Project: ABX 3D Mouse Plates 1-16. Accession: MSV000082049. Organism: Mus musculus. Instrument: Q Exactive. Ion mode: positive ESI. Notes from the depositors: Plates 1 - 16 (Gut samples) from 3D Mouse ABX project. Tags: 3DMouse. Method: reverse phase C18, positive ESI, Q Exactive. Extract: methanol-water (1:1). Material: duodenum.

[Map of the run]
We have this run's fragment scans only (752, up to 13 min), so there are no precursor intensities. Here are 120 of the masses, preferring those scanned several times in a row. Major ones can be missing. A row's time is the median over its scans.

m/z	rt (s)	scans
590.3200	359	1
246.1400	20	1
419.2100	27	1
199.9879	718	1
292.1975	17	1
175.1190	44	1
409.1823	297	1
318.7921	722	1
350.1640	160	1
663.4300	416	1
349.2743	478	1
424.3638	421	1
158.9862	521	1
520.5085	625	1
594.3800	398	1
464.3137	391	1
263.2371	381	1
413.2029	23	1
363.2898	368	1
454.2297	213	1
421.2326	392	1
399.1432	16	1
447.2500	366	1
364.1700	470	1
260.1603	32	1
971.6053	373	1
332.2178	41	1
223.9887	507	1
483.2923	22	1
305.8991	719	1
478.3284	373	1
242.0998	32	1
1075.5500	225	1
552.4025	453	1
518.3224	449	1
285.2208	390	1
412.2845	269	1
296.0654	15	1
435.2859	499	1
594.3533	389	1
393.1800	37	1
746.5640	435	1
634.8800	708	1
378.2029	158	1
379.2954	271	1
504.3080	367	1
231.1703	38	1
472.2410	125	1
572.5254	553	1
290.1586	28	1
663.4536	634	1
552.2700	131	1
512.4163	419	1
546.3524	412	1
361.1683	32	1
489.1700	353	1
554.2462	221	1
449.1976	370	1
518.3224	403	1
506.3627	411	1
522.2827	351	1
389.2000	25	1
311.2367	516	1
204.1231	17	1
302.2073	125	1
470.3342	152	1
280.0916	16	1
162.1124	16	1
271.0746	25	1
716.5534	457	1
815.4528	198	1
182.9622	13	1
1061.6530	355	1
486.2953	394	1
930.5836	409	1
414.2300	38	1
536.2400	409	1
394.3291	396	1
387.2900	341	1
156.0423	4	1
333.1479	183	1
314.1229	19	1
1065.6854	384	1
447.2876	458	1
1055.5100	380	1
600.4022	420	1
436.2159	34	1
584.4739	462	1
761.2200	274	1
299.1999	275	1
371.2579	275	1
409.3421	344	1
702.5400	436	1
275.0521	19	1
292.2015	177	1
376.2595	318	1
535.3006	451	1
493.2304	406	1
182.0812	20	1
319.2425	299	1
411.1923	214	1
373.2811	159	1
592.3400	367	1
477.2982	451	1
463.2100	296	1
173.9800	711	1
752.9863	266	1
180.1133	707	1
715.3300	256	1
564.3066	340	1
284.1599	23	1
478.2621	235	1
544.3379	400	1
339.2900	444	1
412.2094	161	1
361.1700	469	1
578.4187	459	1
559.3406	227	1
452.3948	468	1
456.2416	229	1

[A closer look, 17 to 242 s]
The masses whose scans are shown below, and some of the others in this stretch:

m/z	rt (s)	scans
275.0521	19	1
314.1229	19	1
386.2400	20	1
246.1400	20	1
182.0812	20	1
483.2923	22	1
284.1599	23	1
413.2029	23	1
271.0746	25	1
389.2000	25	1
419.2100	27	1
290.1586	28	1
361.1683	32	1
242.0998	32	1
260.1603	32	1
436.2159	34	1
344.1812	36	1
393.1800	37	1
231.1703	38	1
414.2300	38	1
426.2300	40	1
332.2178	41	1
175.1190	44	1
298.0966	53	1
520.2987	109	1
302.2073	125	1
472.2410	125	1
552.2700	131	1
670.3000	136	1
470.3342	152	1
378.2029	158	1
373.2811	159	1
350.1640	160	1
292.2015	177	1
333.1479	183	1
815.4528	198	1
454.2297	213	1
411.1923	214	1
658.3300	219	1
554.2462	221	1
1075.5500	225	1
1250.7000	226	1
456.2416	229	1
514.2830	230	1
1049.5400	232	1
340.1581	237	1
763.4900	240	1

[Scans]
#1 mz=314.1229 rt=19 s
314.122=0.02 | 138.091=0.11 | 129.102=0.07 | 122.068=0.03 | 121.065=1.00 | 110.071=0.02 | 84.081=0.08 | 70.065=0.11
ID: Likely formula C14H19NO7 ([M+H]+, ion C14H20NO7+).
Chance of each structure for C14H19NO7 [M+H]+: Tyramine glucuronide, NCCc1ccc(OC2OC(C(=O)O)C(O)C(O)C2O)cc1: 29%; other: 71%
Fragment ions: 314.122 = C14H20NO7+ (precursor); 138.091 = C8H12NO+; 121.065 = C8H9O+; 84.081 = C5H10N+; 70.065 = C4H8N+

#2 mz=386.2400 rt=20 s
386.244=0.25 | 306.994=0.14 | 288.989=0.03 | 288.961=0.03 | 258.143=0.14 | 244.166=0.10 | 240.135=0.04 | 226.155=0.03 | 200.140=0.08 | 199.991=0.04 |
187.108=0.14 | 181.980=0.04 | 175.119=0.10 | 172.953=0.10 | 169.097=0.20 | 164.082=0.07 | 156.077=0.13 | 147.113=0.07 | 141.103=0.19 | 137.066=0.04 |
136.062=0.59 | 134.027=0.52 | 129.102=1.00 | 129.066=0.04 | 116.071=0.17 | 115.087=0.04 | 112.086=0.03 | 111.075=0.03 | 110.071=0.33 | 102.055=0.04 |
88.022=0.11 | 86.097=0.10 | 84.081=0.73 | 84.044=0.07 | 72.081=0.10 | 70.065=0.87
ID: Likely formula C17H31N5O5 ([M+H]+, ion C17H32N5O5+).
Chance of each structure for C17H31N5O5 [M+H]+: CC(NC(=O)C(C)NC(=O)C1CCCN1C(=O)C(N)CCCCN)C(=O)O (in silico): 15%; other: 85%
Fragment ions: 386.244 = C17H32N5O5+ (precursor); 244.166 = C11H22N3O3+; 240.135 = C11H18N3O3+; 200.140 = C9H18N3O2+; 187.108 = C8H15N2O3+; 175.119 = C6H15N4O2+; 169.097 = C8H13N2O2+; 164.082 = C8H10N3O+; 156.077 = C6H10N3O2+; 147.113 = C6H15N2O2+; 141.103 = C7H13N2O+; 136.062 = C5H6N5+; 129.102 = C6H13N2O+; 116.071 = C5H10NO2+; 110.071 = C5H8N3+; 86.097 = C5H12N+; 84.081 = C5H10N+; 84.044 = C4H6NO+; 72.081 = C4H10N+; 70.065 = C4H8N+

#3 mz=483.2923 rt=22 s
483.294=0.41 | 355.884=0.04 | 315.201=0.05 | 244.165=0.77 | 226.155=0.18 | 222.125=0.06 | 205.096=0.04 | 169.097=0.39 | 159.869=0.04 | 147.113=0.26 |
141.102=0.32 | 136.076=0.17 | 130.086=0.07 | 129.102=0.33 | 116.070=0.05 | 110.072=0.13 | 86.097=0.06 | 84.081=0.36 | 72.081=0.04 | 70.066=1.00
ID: Likely formula C22H38N6O6 ([M+H]+, ion C22H39N6O6+). Likely class: Polypeptides.
Chance of each structure for C22H38N6O6 [M+H]+: CC(N)C(=O)N1CCCC1C(=O)NC(C)C(=O)N1CCCC1C(=O)NC(CCCCN)C(=O)O (in silico): 22%; other: 78%
Fragment ions: 483.294 = C22H39N6O6+ (precursor); 244.165 = C11H22N3O3+; 226.155 = C11H20N3O2+; 222.125 = C11H16N3O2+; 169.097 = C8H13N2O2+; 147.113 = C6H15N2O2+; 141.102 = C7H13N2O+; 136.076 = C8H10NO+; 130.086 = C6H12NO2+; 129.102 = C6H13N2O+; 116.070 = C5H10NO2+; 110.072 = C5H8N3+; 86.097 = C5H12N+; 84.081 = C5H10N+; 72.081 = C4H10N+; 70.066 = C4H8N+

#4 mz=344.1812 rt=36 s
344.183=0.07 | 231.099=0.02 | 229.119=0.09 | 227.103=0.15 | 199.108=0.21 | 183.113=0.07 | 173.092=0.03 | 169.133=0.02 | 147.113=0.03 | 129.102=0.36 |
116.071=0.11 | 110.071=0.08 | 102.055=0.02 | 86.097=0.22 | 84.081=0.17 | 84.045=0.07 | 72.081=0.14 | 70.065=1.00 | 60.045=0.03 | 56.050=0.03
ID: Likely formula C15H25N3O6 ([M+H]+, ion C15H26N3O6+).
Fragment ions: 344.183 = C15H26N3O6+ (precursor); 229.119 = C10H17N2O4+; 227.103 = C10H15N2O4+; 199.108 = C9H15N2O3+; 183.113 = C9H15N2O2+; 129.102 = C6H13N2O+; 116.071 = C5H10NO2+; 110.071 = C5H8N3+; 86.097 = C5H12N+; 84.081 = C5H10N+; 84.045 = C4H6NO+; 72.081 = C4H10N+; 70.065 = C4H8N+

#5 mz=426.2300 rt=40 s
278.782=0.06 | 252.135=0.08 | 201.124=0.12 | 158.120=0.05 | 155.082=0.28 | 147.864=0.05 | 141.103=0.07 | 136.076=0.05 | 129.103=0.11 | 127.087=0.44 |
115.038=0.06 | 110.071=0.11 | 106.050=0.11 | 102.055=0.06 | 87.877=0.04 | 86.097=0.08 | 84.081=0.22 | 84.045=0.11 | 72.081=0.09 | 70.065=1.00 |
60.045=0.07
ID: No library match. No confident formula. By mass alone: 155.082 C7H11N2O2+, 141.103 C7H13N2O+, 136.076 C8H10NO+, 129.103 C6H13N2O+, 127.087 C6H11N2O+, 110.071 C5H8N3+, 106.050 C3H8NO3+, 102.055 C4H8NO2+, 86.097 C5H12N+, 84.081 C5H10N+, 84.045 C4H6NO+, 72.081 C4H10N+, 70.065 C4H8N+, 60.045 C2H6NO+.

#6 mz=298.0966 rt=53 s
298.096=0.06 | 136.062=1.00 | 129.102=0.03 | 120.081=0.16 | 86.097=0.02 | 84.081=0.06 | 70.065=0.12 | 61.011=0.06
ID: C11H15N5O3S, [M+H]+: 5'-methylthioadenosine or an isomer (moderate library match). CSCC1OC(n2cnc3c(N)ncnc32)C(O)C1O.
Fragment ions: 298.096 = C11H16N5O3S+ (precursor); 136.062 = C5H6N5+; 61.011 = C2H5S+

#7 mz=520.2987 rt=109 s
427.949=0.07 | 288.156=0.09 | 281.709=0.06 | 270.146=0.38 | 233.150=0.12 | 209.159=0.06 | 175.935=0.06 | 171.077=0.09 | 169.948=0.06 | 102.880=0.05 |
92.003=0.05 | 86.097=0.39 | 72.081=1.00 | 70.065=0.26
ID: Likely formula C22H41N5O9 ([M+H]+, ion C22H42N5O9+).
Chance of each structure for C22H41N5O9 [M+H]+: Seryl-Threonyl-Valyl-Leucyl-Threonine, CC(C)CC(NC(=O)C(NC(=O)C(NC(=O)C(N)CO)C(C)O)C(C)C)C(=O)NC(C(=O)O)C(C)O: 52%; other: 48%
Fragment ions: 288.156 = C12H22N3O5+; 233.150 = C10H21N2O4+; 171.077 = C7H11N2O3+; 86.097 = C5H12N+; 72.081 = C4H10N+; 70.065 = C4H8N+

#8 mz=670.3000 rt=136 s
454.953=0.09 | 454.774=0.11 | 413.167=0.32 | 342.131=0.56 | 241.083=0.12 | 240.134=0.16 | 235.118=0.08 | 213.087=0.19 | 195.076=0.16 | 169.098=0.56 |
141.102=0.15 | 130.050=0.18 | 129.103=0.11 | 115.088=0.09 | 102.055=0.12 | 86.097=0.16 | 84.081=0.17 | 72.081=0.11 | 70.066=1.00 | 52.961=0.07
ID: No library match. Candidate ion formulas, none certain: C31H48N3O11S+ 0.09. By mass alone: 169.098 C8H13N2O2+, 130.050 C5H8NO3+, 129.103 C6H13N2O+, 102.055 C4H8NO2+, 86.097 C5H12N+, 84.081 C5H10N+, 72.081 C4H10N+, 70.066 C4H8N+.

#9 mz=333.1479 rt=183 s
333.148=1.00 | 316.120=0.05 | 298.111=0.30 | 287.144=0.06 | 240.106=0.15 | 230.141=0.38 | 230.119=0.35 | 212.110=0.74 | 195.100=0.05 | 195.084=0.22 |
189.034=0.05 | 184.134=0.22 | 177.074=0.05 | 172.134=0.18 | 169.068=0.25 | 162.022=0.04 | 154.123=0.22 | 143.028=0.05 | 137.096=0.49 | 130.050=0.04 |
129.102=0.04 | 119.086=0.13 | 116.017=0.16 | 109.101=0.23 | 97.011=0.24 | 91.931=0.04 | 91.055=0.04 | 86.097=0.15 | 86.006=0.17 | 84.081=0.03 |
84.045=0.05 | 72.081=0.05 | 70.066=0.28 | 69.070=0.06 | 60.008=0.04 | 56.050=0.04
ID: Likely formula C14H24N2O5S ([M+H]+, ion C14H25N2O5S+).
Chance of each structure for C14H24N2O5S [M+H]+: O=C(O)CCCCCCCC1NC(C(=O)NCC(=O)O)CS1 (in silico): 17%; other: 83%
Fragment ions: 333.148 = C14H25N2O5S+ (precursor); 298.111 = C14H20NO4S+; 287.144 = C13H23N2O3S+; 240.106 = C12H18NO2S+; 230.141 = C14H18N2O+•; 212.110 = C11H18NOS+; 195.084 = C11H15OS+; 189.034 = C6H9N2O3S+; 184.134 = C10H18NO2+; 177.074 = C11H13S+; 172.134 = C9H18NO2+; 169.068 = C9H13OS+; 162.022 = C5H8NO3S+; 154.123 = C9H16NO+; 143.028 = C5H7N2OS+; 137.096 = C9H13O+; 130.050 = C5H8NO3+; 129.102 = C6H13N2O+; 119.086 = C9H11+; 116.017 = C4H6NOS+; 109.101 = C8H13+; 97.011 = C5H5S+; 91.055 = C7H7+; 86.097 = C5H12N+; 86.006 = C3H4NS+; 84.081 = C5H10N+; 84.045 = C4H6NO+; 72.081 = C4H10N+; 70.066 = C4H8N+; 69.070 = C5H9+; 60.008 = CH2NO2+; 56.050 = C3H6N+

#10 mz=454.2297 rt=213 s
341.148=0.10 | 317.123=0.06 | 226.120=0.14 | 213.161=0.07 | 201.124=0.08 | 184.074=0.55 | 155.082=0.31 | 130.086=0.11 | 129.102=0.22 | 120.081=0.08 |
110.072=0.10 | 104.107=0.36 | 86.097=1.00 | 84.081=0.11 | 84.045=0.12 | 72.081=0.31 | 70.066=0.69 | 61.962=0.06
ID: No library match. Candidate ion formulas, none certain: C20H32N5O7+ 0.12. By mass alone: 155.082 C7H11N2O2+, 130.086 C6H12NO2+, 129.102 C6H13N2O+, 120.081 C8H10N+, 110.072 C5H8N3+, 104.107 C5H14NO+, 86.097 C5H12N+, 84.081 C5H10N+, 84.045 C4H6NO+, 72.081 C4H10N+, 70.066 C4H8N+.

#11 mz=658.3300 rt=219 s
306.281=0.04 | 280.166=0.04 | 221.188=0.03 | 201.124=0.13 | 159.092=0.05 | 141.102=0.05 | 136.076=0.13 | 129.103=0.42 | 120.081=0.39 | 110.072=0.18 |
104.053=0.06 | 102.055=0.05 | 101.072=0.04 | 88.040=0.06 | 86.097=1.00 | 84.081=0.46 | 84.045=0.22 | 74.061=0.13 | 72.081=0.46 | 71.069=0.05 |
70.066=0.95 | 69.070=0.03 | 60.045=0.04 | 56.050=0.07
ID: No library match. No confident formula. By mass alone: 141.102 C7H13N2O+, 136.076 C8H10NO+, 129.103 C6H13N2O+, 120.081 C8H10N+, 102.055 C4H8NO2+, 88.040 C3H6NO2+, 86.097 C5H12N+, 84.081 C5H10N+, 84.045 C4H6NO+, 74.061 C3H8NO+, 72.081 C4H10N+, 70.066 C4H8N+, 56.050 C3H6N+.

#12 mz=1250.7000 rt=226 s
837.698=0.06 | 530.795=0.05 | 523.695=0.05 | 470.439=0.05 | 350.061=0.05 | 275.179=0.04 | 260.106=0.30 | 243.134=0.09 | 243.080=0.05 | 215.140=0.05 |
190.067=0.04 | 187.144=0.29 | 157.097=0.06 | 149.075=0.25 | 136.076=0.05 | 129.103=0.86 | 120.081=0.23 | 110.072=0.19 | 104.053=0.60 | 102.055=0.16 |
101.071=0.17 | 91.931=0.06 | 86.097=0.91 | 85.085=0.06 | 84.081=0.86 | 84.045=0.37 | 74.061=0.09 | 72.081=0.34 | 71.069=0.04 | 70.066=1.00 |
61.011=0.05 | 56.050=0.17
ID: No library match. No confident formula. By mass alone: 157.097 C7H13N2O2+, 136.076 C8H10NO+, 129.103 C6H13N2O+, 120.081 C8H10N+, 110.072 C5H8N3+, 102.055 C4H8NO2+, 101.071 C4H9N2O+, 86.097 C5H12N+, 84.081 C5H10N+, 84.045 C4H6NO+, 74.061 C3H8NO+, 72.081 C4H10N+, 70.066 C4H8N+, 56.050 C3H6N+.

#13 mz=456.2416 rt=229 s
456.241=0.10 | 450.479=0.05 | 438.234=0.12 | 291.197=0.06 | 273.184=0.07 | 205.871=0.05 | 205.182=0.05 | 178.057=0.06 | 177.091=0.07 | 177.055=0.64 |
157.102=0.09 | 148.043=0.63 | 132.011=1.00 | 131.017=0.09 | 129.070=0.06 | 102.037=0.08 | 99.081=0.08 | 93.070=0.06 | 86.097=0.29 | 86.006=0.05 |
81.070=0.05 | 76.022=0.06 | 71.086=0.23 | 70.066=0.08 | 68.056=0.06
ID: Composition C23H38NO6S+; not identified further. Another ion of the same compound would help confirm this.
Fragment ions: 456.241 = C23H38NO6S+ (precursor); 291.197 = C18H27O3+; 273.184 = C18H25O2+; 177.091 = C11H13O2+; 177.055 = C10H9O3+; 157.102 = C12H13+; 148.043 = C5H10NO2S+; 132.011 = C4H6NO2S+; 131.017 = C5H7O2S+; 129.070 = C10H9+; 102.037 = C4H8NS+; 99.081 = C6H11O+; 93.070 = C7H9+; 86.097 = C5H12N+; 86.006 = C3H4NS+; 81.070 = C6H9+; 76.022 = C2H6NS+; 71.086 = C5H11+; 70.066 = C4H8N+

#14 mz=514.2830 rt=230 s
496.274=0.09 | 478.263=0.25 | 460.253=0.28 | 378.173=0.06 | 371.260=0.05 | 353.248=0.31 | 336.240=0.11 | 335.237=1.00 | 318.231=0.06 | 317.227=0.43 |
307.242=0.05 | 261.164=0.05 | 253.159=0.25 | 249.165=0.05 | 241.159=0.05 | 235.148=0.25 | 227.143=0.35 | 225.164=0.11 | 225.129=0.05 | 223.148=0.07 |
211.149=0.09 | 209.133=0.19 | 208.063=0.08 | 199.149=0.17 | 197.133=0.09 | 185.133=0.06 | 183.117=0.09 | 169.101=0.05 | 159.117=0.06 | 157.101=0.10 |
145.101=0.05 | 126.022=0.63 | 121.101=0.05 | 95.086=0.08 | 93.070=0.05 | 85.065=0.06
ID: [M+H]+ of C26H43NO7S; best candidate, uncertain: 7-oxo-taurodeoxycholate, CC(CCC(=O)NCCS(=O)(=O)O)C1CCC2C3C(=O)CC4CC(O)CCC4(C)C3CC(O)C12C.
Chance of each structure for C26H43NO7S [M+H]+: 7-oxo-taurodeoxycholate, CC(CCC(=O)NCCS(=O)(=O)O)C1CCC2C3C(=O)CC4CC(O)CCC4(C)C3CC(O)C12C: 54%; other: 46%
Fragment ions: 496.274 = C26H42NO6S+; 478.263 = C26H40NO5S+; 460.253 = C26H38NO4S+; 371.260 = C24H35O3+; 353.248 = C24H33O2+; 335.237 = C24H31O+; 317.227 = C24H29+; 307.242 = C23H31+; 261.164 = C20H21+; 253.159 = C18H21O+; 249.165 = C19H21+; 241.159 = C17H21O+; 235.148 = C18H19+; 227.143 = C16H19O+; 225.164 = C17H21+; 223.148 = C17H19+; 211.149 = C16H19+; 209.133 = C16H17+; 208.063 = C7H14NO4S+; 199.149 = C15H19+; 197.133 = C15H17+; 185.133 = C14H17+; 183.117 = C14H15+; 169.101 = C13H13+; 159.117 = C12H15+; 157.101 = C12H13+; 145.101 = C11H13+; 126.022 = C2H8NO3S+; 121.101 = C9H13+; 95.086 = C7H11+; 93.070 = C7H9+; 85.065 = C5H9O+

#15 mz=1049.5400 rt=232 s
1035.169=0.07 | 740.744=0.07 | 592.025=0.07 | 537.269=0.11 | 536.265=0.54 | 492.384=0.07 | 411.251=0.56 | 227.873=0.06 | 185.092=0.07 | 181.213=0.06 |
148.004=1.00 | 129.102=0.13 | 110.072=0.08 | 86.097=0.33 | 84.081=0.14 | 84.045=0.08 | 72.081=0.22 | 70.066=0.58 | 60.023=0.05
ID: Comes out with scan 14, and together they fit one molecule, C26H43NO7S, as [M+H]+ there and [2M+Na]+ here. The ion is then C52H86N2NaO14S2+.
Fragment ions: 185.092 = C8H13N2O3+; 148.004 = C2H7NNaO3S+; 129.102 = C6H13N2O+; 86.097 = C5H12N+; 84.081 = C5H10N+; 84.045 = C4H6NO+; 72.081 = C4H10N+; 70.066 = C4H8N+

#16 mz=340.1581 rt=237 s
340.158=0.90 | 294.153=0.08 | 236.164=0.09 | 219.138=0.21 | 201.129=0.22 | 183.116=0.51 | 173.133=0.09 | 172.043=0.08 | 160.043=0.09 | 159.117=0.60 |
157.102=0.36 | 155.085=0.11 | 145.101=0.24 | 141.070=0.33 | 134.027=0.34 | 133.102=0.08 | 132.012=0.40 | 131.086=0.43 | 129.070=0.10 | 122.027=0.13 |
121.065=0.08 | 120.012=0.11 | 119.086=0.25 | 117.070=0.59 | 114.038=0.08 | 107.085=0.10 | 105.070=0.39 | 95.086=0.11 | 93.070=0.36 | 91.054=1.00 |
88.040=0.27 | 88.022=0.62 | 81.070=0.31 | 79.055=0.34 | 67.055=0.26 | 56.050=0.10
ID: Composition C17H26NO4S+; not identified further.
Fragment ions: 340.158 = C17H26NO4S+ (precursor); 294.153 = C16H24NO2S+; 236.164 = C14H22NO2+; 219.138 = C14H19O2+; 201.129 = C14H17O+; 183.116 = C14H15+; 173.133 = C13H17+; 172.043 = C7H10NO2S+; 160.043 = C6H10NO2S+; 159.117 = C12H15+; 157.102 = C12H13+; 155.085 = C12H11+; 145.101 = C11H13+; 141.070 = C11H9+; 134.027 = C4H8NO2S+; 133.102 = C10H13+; 132.012 = C4H6NO2S+; 131.086 = C10H11+; 129.070 = C10H9+; 122.027 = C3H8NO2S+; 121.065 = C8H9O+; 120.012 = C3H6NO2S+; 119.086 = C9H11+; 117.070 = C9H9+; 114.038 = C5H8NS+; 107.085 = C8H11+; 105.070 = C8H9+; 95.086 = C7H11+; 93.070 = C7H9+; 91.054 = C7H7+; 88.040 = C3H6NO2+; 88.022 = C3H6NS+; 81.070 = C6H9+; 79.055 = C6H7+; 67.055 = C5H7+; 56.050 = C3H6N+

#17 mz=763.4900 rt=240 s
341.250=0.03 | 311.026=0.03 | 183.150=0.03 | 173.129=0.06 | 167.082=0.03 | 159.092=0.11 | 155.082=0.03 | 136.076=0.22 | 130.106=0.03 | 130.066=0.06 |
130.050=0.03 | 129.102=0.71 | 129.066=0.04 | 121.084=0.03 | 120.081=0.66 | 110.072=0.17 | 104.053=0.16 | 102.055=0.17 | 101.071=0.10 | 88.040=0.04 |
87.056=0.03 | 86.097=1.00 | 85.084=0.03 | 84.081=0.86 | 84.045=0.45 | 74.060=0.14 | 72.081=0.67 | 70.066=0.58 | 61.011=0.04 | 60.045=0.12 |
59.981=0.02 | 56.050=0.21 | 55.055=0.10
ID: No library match. No confident formula. By mass alone: 173.129 C8H17N2O2+, 159.092 C10H11N2+, 136.076 C8H10NO+, 130.066 C9H8N+, 129.102 C6H13N2O+, 120.081 C8H10N+, 110.072 C5H8N3+, 102.055 C4H8NO2+, 101.071 C4H9N2O+, 86.097 C5H12N+, 84.081 C5H10N+, 84.045 C4H6NO+, 74.060 C3H8NO+, 72.081 C4H10N+, 70.066 C4H8N+, 60.045 C2H6NO+, 56.050 C3H6N+, 55.055 C4H7+.

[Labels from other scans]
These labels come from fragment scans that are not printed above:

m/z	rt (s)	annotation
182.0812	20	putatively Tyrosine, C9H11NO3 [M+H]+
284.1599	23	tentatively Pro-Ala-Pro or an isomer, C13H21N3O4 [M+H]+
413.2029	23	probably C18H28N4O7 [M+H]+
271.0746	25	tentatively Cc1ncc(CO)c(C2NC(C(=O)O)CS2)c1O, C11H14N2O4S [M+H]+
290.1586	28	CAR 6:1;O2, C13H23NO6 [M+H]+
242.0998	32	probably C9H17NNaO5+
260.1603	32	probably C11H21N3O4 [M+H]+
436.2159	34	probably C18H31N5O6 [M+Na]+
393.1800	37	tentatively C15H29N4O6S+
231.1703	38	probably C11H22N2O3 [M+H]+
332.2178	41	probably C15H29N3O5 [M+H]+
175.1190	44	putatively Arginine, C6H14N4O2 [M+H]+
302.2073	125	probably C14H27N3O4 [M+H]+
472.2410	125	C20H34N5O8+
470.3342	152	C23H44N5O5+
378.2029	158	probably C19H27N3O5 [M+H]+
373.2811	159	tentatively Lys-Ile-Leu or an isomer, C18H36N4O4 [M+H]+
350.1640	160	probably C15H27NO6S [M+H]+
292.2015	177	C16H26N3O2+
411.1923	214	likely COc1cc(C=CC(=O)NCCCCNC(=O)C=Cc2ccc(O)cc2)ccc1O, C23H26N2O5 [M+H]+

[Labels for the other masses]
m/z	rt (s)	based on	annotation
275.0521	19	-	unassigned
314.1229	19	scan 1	probably C14H19NO7 [M+H]+
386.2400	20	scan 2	probably C17H31N5O5 [M+H]+
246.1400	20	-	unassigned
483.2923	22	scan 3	probably C22H38N6O6 [M+H]+
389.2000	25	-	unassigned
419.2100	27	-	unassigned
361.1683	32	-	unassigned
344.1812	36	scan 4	probably C15H25N3O6 [M+H]+
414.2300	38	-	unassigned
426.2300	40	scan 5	unassigned
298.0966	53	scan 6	tentatively 5'-methylthioadenosine or an isomer, C11H15N5O3S [M+H]+
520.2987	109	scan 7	probably C22H41N5O9 [M+H]+
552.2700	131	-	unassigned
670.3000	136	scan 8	unassigned
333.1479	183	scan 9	probably C14H24N2O5S [M+H]+
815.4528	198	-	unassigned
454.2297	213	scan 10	unassigned
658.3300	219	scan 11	unassigned
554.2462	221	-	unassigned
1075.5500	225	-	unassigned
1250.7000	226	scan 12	unassigned
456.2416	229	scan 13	probably C23H38NO6S+
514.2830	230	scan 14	tentatively 7-oxo-taurodeoxycholate, C26H43NO7S [M+H]+
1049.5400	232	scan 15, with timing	probably [2M+Na]+ of the molecule that gives 514.2830 (tentatively 7-oxo-taurodeoxycholate)
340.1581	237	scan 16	C17H26NO4S+
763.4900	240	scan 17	unassigned

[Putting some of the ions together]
- At 230 s, 2 masses probably come from one molecule, tentatively 7-oxo-taurodeoxycholate (C26H43NO7S): 514.2830 [M+H]+ and 1049.5400 [2M+Na]+.